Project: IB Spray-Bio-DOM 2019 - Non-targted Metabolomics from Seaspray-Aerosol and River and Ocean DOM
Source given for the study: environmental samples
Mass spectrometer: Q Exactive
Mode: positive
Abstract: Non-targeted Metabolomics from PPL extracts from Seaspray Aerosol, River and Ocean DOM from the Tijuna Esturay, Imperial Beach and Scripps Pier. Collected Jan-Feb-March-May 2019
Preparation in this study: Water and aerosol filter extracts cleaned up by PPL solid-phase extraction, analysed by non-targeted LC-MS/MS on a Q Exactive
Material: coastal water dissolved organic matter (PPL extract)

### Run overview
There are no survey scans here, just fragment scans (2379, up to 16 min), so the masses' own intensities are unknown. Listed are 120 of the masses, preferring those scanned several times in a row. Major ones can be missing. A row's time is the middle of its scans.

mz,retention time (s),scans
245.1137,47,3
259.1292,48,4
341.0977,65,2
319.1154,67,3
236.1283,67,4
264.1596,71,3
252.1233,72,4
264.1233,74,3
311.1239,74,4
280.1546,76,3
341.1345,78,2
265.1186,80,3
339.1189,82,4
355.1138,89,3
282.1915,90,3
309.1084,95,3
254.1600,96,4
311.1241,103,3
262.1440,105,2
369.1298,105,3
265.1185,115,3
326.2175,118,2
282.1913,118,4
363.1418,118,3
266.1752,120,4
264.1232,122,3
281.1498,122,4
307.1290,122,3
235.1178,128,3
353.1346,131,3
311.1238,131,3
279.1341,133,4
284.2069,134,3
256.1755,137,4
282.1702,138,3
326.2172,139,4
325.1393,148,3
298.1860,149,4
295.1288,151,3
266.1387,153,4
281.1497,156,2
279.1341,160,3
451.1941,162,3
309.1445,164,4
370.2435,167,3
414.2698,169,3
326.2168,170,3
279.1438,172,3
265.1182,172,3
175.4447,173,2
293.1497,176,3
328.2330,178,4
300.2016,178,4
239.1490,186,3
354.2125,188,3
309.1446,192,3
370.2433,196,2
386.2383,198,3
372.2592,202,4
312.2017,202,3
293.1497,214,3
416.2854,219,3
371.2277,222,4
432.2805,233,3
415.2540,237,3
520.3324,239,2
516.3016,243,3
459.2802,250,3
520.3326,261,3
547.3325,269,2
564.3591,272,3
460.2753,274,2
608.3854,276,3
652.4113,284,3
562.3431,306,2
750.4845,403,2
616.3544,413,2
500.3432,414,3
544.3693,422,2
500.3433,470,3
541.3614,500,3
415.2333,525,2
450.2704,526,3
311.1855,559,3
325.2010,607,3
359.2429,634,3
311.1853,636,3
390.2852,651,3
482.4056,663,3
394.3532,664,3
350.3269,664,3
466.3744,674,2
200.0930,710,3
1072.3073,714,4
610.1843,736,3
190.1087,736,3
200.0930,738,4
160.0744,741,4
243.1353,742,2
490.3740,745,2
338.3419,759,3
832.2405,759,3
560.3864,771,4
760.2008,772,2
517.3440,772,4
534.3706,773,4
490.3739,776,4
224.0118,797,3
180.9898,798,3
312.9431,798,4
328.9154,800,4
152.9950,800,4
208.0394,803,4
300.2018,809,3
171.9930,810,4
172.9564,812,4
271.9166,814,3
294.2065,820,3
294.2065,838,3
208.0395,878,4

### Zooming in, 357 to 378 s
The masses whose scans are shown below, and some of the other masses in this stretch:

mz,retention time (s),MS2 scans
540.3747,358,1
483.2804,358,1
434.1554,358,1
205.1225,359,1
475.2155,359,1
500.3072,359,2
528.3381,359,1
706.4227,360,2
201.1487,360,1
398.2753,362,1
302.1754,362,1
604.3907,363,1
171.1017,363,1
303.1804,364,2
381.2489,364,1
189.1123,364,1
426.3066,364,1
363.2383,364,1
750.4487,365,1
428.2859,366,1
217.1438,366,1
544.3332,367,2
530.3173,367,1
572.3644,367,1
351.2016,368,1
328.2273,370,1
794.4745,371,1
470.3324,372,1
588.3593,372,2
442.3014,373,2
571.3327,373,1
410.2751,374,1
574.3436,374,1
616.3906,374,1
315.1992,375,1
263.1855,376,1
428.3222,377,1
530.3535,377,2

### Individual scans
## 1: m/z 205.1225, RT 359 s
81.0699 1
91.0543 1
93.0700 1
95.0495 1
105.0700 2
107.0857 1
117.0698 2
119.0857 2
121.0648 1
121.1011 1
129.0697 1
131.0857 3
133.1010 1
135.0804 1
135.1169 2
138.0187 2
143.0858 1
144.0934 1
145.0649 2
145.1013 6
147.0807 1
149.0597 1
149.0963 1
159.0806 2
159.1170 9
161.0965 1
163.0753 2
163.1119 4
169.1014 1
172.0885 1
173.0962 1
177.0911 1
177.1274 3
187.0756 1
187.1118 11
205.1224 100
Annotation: Composition C13H17O2+; not identified further.
Assigned peaks: 205.1224: precursor; 187.1118: C13H15O+ (loss of H2O); 177.1274: C12H17O+ (loss of CO); 177.0911: C11H13O2+ (loss of C2H4); 173.0962: C12H13O+ (loss of CH4O); 169.1014: C13H13+ (loss of 2 H2O); 163.1119: C11H15O+ (loss of C2H2O); 163.0753: C10H11O2+ (loss of C3H6); 161.0965: C11H13O+ (loss of C2H4O); 159.1170: C12H15+ (loss of CH2O2); 159.0806: C11H11O+ (loss of C2H6O); 149.0963: C10H13O+ (loss of C3H4O); 149.0597: C9H9O2+ (loss of C4H8); 147.0807: C10H11O+ (loss of C3H6O); 145.1013: C11H13+ (loss of C2H4O2); 145.0649: C10H9O+ (loss of C3H8O); 144.0934: C11H12+•; 143.0858: C11H11+ (loss of C2H6O2); 135.1169: C10H15+ (loss of C3H2O2); 135.0804: C9H11O+ (loss of C4H6O); 131.0857: C10H11+ (loss of C3H6O2); 129.0697: C10H9+ (loss of C3H8O2); 121.1011: C9H13+ (loss of C4H4O2); 121.0648: C8H9O+ (loss of C5H8O); 119.0857: C9H11+ (loss of C4H6O2); 117.0698: C9H9+ (loss of C4H8O2); 107.0857: C8H11+ (loss of C5H6O2); 105.0700: C8H9+; 95.0495: C6H7O+; 93.0700: C7H9+; 91.0543: C7H7+; 81.0699: C6H9+

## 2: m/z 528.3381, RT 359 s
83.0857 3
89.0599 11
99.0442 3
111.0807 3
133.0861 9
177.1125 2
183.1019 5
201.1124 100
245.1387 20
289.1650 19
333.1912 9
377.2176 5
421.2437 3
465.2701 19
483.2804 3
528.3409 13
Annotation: Likely formula C24H46O11 ([M+NH4]+, ion C24H50NO11+).
Assigned peaks: 528.3409: precursor; 465.2701: C22H41O10+; 289.1650: C14H25O6+; 245.1387: C12H21O5+; 201.1124: C10H17O4+; 183.1019: C10H15O3+; 89.0599: C4H9O2+

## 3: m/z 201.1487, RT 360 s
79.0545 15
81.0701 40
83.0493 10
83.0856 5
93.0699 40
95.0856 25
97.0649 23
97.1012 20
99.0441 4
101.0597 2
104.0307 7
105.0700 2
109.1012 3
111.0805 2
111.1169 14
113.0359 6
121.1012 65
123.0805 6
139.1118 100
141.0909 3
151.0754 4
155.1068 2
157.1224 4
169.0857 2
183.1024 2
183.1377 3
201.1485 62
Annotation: Composition C11H21O3+; not identified further.
Assigned peaks: 201.1485: precursor; 157.1224: C9H17O2+ (loss of C2H4O); 139.1118: C9H15O+ (loss of C2H6O2); 123.0805: C8H11O+; 121.1012: C9H13+; 111.1169: C8H15+ (loss of C3H6O3); 97.1012: C7H13+; 97.0649: C6H9O+; 95.0856: C7H11+; 93.0699: C7H9+; 83.0856: C6H11+; 83.0493: C5H7O+; 81.0701: C6H9+; 79.0545: C6H7+

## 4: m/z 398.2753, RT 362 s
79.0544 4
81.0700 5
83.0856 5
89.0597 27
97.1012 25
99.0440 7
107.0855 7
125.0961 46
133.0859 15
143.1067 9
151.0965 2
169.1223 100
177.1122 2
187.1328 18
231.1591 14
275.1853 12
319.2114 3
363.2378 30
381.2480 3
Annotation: Likely formula C18H36O8 ([M+NH4]+, ion C18H40NO8+).
Assigned peaks: 363.2378: C18H35O7+ (loss of H2O + NH3); 187.1328: C10H19O3+; 169.1223: C10H17O2+; 143.1067: C8H15O2+; 125.0961: C8H13O+; 107.0855: C8H11+; 99.0440: C5H7O2+; 97.1012: C7H13+; 89.0597: C4H9O2+; 83.0856: C6H11+; 81.0700: C6H9+; 79.0544: C6H7+

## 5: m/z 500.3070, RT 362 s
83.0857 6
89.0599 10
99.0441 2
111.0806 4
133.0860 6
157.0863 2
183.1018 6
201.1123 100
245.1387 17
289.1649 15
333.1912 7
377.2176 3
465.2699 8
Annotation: Likely formula C22H42O11 ([M+NH4]+, ion C22H46NO11+).
Assigned peaks: 465.2699: C22H41O10+ (loss of H2O + NH3); 245.1387: C12H21O5+; 201.1123: C10H17O4+; 183.1018: C10H15O3+; 89.0599: C4H9O2+; 83.0857: C6H11+

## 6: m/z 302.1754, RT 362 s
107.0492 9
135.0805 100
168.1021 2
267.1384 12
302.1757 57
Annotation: Composition C18H24NO3+; not identified further. Class: Benzene and substituted derivatives.
Assigned peaks: 302.1757: precursor; 267.1384: C18H19O2+ (loss of H2O + NH3); 135.0805: C9H11O+; 107.0492: C7H7O+

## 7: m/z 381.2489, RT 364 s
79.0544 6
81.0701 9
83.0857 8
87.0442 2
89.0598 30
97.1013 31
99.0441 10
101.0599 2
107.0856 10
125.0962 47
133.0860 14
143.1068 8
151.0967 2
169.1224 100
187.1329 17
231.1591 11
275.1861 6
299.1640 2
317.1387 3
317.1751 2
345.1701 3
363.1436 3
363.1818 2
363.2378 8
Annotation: Elutes with scan 4, and the two masses fit one molecule, C18H36O8, as [M+NH4]+ there and [M+H]+ here. That would make the ion C18H37O8+.
Assigned peaks: 363.2378: C18H35O7+ (loss of H2O); 275.1861: C14H27O5+; 231.1591: C12H23O4+; 187.1329: C10H19O3+; 169.1224: C10H17O2+; 143.1068: C8H15O2+; 125.0962: C8H13O+; 107.0856: C8H11+; 99.0441: C5H7O2+; 97.1013: C7H13+; 89.0598: C4H9O2+; 83.0857: C6H11+; 81.0701: C6H9+; 79.0544: C6H7+

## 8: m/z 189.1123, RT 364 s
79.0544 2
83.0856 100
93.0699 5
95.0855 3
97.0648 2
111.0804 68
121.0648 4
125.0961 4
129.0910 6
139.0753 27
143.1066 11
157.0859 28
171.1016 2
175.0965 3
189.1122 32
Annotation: Composition C9H17O4+; not identified further.
Assigned peaks: 189.1122: precursor; 157.0859: C8H13O3+ (loss of CH4O); 143.1066: C8H15O2+ (loss of CH2O2); 139.0753: C8H11O2+; 129.0910: C7H13O2+ (loss of C2H4O2); 121.0648: C8H9O+; 111.0804: C7H11O+ (loss of C2H6O3); 93.0699: C7H9+; 83.0856: C6H11+

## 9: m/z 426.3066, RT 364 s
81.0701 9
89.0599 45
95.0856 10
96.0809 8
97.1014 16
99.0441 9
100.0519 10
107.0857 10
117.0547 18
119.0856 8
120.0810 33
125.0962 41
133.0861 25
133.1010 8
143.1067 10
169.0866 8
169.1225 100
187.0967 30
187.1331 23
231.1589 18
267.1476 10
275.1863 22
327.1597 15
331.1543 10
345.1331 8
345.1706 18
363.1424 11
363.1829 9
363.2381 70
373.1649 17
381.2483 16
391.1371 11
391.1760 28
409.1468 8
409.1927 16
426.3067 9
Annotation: Composition C20H44NO8+; not identified further.
Assigned peaks: 426.3067: precursor; 381.2483: C18H37O8+ (loss of C2H7N); 363.2381: C18H35O7+; 231.1589: C12H23O4+; 187.1331: C10H19O3+; 187.0967: C9H15O4+; 169.1225: C10H17O2+; 169.0866: C9H13O3+; 143.1067: C8H15O2+; 125.0962: C8H13O+; 119.0856: C9H11+; 117.0547: C5H9O3+; 107.0857: C8H11+; 99.0441: C5H7O2+; 97.1014: C7H13+; 95.0856: C7H11+; 89.0599: C4H9O2+; 81.0701: C6H9+

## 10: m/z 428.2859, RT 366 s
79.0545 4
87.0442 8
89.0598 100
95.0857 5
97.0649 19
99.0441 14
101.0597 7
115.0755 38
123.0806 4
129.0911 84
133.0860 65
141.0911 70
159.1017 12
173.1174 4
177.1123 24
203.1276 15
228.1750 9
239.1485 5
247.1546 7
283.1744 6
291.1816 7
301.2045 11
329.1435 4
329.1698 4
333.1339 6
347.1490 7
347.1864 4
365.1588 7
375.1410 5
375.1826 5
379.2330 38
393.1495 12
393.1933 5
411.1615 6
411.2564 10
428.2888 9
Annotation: Likely formula C19H38O9 ([M+NH4]+, ion C19H42NO9+).
Assigned peaks: 428.2888: precursor; 379.2330: C18H35O8+; 283.1744: C12H27O7+; 239.1485: C10H23O6+; 228.1750: C16H22N+; 203.1276: C10H19O4+; 177.1123: C8H17O4+; 173.1174: C9H17O3+; 159.1017: C8H15O3+; 141.0911: C8H13O2+; 129.0911: C7H13O2+; 123.0806: C8H11O+; 115.0755: C6H11O2+; 101.0597: C5H9O2+; 99.0441: C5H7O2+; 97.0649: C6H9O+; 95.0857: C7H11+; 89.0598: C4H9O2+; 87.0442: C4H7O2+; 79.0545: C6H7+

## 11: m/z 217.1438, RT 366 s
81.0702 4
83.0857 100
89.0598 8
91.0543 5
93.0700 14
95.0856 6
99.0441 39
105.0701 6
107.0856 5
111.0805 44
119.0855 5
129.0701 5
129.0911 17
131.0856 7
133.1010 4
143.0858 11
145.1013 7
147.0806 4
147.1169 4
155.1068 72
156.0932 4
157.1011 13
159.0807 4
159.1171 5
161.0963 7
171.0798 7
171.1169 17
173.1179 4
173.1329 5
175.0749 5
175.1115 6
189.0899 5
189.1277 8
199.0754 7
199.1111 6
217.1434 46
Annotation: Composition C11H21O4+; not identified further.
Assigned peaks: 217.1434: precursor; 173.1179: C9H17O3+ (loss of C2H4O); 155.1068: C9H15O2+ (loss of C2H6O2); 145.1013: C11H13+; 131.0856: C10H11+; 129.0911: C7H13O2+ (loss of C4H8O2); 129.0701: C10H9+; 119.0855: C9H11+; 111.0805: C7H11O+; 107.0856: C8H11+; 105.0701: C8H9+; 99.0441: C5H7O2+; 95.0856: C7H11+; 93.0700: C7H9+; 91.0543: C7H7+; 89.0598: C4H9O2+; 83.0857: C6H11+; 81.0702: C6H9+

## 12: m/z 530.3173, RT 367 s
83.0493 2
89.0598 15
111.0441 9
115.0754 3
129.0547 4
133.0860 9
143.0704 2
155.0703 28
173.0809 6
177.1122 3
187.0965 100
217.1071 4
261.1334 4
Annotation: Likely formula C23H44O12 ([M+NH4]+, ion C23H48NO12+).
Assigned peaks: 187.0965: C9H15O4+; 173.0809: C8H13O4+; 155.0703: C8H11O3+; 111.0441: C6H7O2+; 89.0598: C4H9O2+

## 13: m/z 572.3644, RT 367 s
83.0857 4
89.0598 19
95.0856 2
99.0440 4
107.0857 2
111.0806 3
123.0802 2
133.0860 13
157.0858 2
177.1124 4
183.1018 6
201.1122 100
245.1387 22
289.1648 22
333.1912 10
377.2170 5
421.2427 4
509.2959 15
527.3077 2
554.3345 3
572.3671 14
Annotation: Likely formula C26H50O12 ([M+NH4]+, ion C26H54NO12+).
Assigned peaks: 572.3671: precursor; 509.2959: C24H45O11+; 289.1648: C14H25O6+; 245.1387: C12H21O5+; 201.1122: C10H17O4+; 183.1018: C10H15O3+; 177.1124: C8H17O4+; 89.0598: C4H9O2+; 83.0857: C6H11+

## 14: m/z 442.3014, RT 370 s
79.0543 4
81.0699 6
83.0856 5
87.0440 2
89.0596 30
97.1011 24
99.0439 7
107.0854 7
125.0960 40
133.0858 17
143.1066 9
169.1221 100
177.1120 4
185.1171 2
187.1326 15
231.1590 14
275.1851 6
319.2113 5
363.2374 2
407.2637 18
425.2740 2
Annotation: Likely formula C20H40O9 ([M+NH4]+, ion C20H44NO9+).
Assigned peaks: 407.2637: C20H39O8+ (loss of H2O + NH3); 231.1590: C12H23O4+; 187.1326: C10H19O3+; 177.1120: C8H17O4+; 169.1221: C10H17O2+; 143.1066: C8H15O2+; 125.0960: C8H13O+; 107.0854: C8H11+; 99.0439: C5H7O2+; 97.1011: C7H13+; 89.0596: C4H9O2+; 83.0856: C6H11+; 81.0699: C6H9+

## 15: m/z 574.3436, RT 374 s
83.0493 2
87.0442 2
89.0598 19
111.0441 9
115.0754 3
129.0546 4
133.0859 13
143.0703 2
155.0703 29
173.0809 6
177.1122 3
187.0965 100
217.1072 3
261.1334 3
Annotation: Likely formula C25H48O13 ([M+NH4]+, ion C25H52NO13+).
Assigned peaks: 187.0965: C9H15O4+; 173.0809: C8H13O4+; 155.0703: C8H11O3+; 111.0441: C6H7O2+; 89.0598: C4H9O2+

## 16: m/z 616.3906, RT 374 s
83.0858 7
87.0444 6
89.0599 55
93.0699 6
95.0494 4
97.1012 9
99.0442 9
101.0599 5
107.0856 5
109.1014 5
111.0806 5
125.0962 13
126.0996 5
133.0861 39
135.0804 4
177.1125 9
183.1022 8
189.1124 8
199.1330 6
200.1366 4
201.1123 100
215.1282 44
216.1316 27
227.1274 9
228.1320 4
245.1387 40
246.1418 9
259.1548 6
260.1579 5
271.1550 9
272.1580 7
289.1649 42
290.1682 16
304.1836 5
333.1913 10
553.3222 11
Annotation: Likely formula C28H54O13 ([M+NH4]+, ion C28H58NO13+).
Assigned peaks: 553.3222: C26H49O12+; 333.1913: C16H29O7+; 289.1649: C14H25O6+; 271.1550: C14H23O5+; 259.1548: C13H23O5+; 245.1387: C12H21O5+; 227.1274: C12H19O4+; 215.1282: C11H19O4+; 201.1123: C10H17O4+; 199.1330: C11H19O3+; 189.1124: C9H17O4+; 183.1022: C10H15O3+; 177.1125: C8H17O4+; 125.0962: C8H13O+; 111.0806: C7H11O+; 109.1014: C8H13+; 107.0856: C8H11+; 101.0599: C5H9O2+; 99.0442: C5H7O2+; 97.1012: C7H13+; 93.0699: C7H9+; 89.0599: C4H9O2+; 87.0444: C4H7O2+; 83.0858: C6H11+

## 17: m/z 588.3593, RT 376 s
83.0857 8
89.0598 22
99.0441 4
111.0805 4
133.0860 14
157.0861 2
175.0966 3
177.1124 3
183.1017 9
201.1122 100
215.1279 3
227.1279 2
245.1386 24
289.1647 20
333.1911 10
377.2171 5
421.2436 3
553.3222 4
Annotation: Likely formula C26H50O13 ([M+NH4]+, ion C26H54NO13+). Class: Fatty Acyls.
Chance of each structure for C26H50O13 [M+NH4]+: O=C(CCCCCCC(=O)OCCOCCOCCOCCOCCO)OCCOCCOCCOCCO (in silico), p=19%; none of these, p=81%
Assigned peaks: 553.3222: C26H49O12+ (loss of H2O + NH3); 289.1647: C14H25O6+; 245.1386: C12H21O5+; 201.1122: C10H17O4+; 183.1017: C10H15O3+; 111.0805: C7H11O+; 99.0441: C5H7O2+; 89.0598: C4H9O2+; 83.0857: C6H11+

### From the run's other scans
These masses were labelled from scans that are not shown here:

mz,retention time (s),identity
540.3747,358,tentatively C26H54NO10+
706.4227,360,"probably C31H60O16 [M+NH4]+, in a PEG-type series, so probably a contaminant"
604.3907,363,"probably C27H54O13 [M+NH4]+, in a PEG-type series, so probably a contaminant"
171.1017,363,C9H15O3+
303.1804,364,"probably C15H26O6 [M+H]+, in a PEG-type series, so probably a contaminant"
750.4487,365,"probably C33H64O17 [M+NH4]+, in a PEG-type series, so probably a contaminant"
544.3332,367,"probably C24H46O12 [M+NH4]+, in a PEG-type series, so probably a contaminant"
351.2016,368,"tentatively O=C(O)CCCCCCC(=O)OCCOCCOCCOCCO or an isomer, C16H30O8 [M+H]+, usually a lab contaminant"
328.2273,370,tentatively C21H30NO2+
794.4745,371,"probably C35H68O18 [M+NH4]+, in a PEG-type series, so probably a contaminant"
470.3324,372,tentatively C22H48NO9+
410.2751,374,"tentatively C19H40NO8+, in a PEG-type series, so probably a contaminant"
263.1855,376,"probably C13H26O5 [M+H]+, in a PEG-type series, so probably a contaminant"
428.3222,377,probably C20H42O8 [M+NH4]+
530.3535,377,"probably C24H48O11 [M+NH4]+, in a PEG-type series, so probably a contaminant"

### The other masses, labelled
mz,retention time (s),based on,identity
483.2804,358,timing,"probably [M+H]+ of the molecule that gives 500.3072 (C22H42O11), in a PEG-type series, so probably a contaminant"
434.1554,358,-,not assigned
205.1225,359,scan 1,C13H17O2+
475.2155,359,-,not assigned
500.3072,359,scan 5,"probably C22H42O11 [M+NH4]+, in a PEG-type series, so probably a contaminant"
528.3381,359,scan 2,"probably C24H46O11 [M+NH4]+, in a PEG-type series, so probably a contaminant"
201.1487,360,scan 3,"C11H21O3+, in a PEG-type series, so probably a contaminant"
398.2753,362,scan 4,"probably C18H36O8 [M+NH4]+, in a PEG-type series, so probably a contaminant"
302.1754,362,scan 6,C18H24NO3+
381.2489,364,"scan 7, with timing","probably [M+H]+ of the molecule that gives 398.2753 (C18H36O8), in a PEG-type series, so probably a contaminant"
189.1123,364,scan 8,C9H17O4+
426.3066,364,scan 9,C20H44NO8+
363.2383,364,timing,"probably [M+H-H2O]+ of the molecule that gives 398.2753 (C18H36O8), in a PEG-type series, so probably a contaminant"
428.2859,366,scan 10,"probably C19H38O9 [M+NH4]+, in a PEG-type series, so probably a contaminant"
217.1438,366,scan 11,C11H21O4+
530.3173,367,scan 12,"probably C23H44O12 [M+NH4]+, in a PEG-type series, so probably a contaminant"
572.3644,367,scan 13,"probably C26H50O12 [M+NH4]+, in a PEG-type series, so probably a contaminant"
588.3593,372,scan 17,"probably C26H50O13 [M+NH4]+, in a PEG-type series, so probably a contaminant"
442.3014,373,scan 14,"probably C20H40O9 [M+NH4]+, in a PEG-type series, so probably a contaminant"
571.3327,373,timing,"probably [M+H]+ of the molecule that gives 588.3593 (C26H50O13), in a PEG-type series, so probably a contaminant"
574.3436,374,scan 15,"probably C25H48O13 [M+NH4]+, in a PEG-type series, so probably a contaminant"
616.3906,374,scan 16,"probably C28H54O13 [M+NH4]+, in a PEG-type series, so probably a contaminant"
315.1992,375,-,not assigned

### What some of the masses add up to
- At 359 s, 2 masses probably come from one molecule, C22H42O11, in a PEG-type series, so probably a contaminant: 500.3072 [M+NH4]+ and 483.2804 [M+H]+.
- At 362 s, 3 masses probably come from one molecule, C18H36O8, in a PEG-type series, so probably a contaminant: 398.2753 [M+NH4]+, 381.2489 [M+H]+ and 363.2383 [M+H-H2O]+.
- At 372 s, 2 masses probably come from one molecule, C26H50O13, in a PEG-type series, so probably a contaminant: 588.3593 [M+NH4]+ and 571.3327 [M+H]+.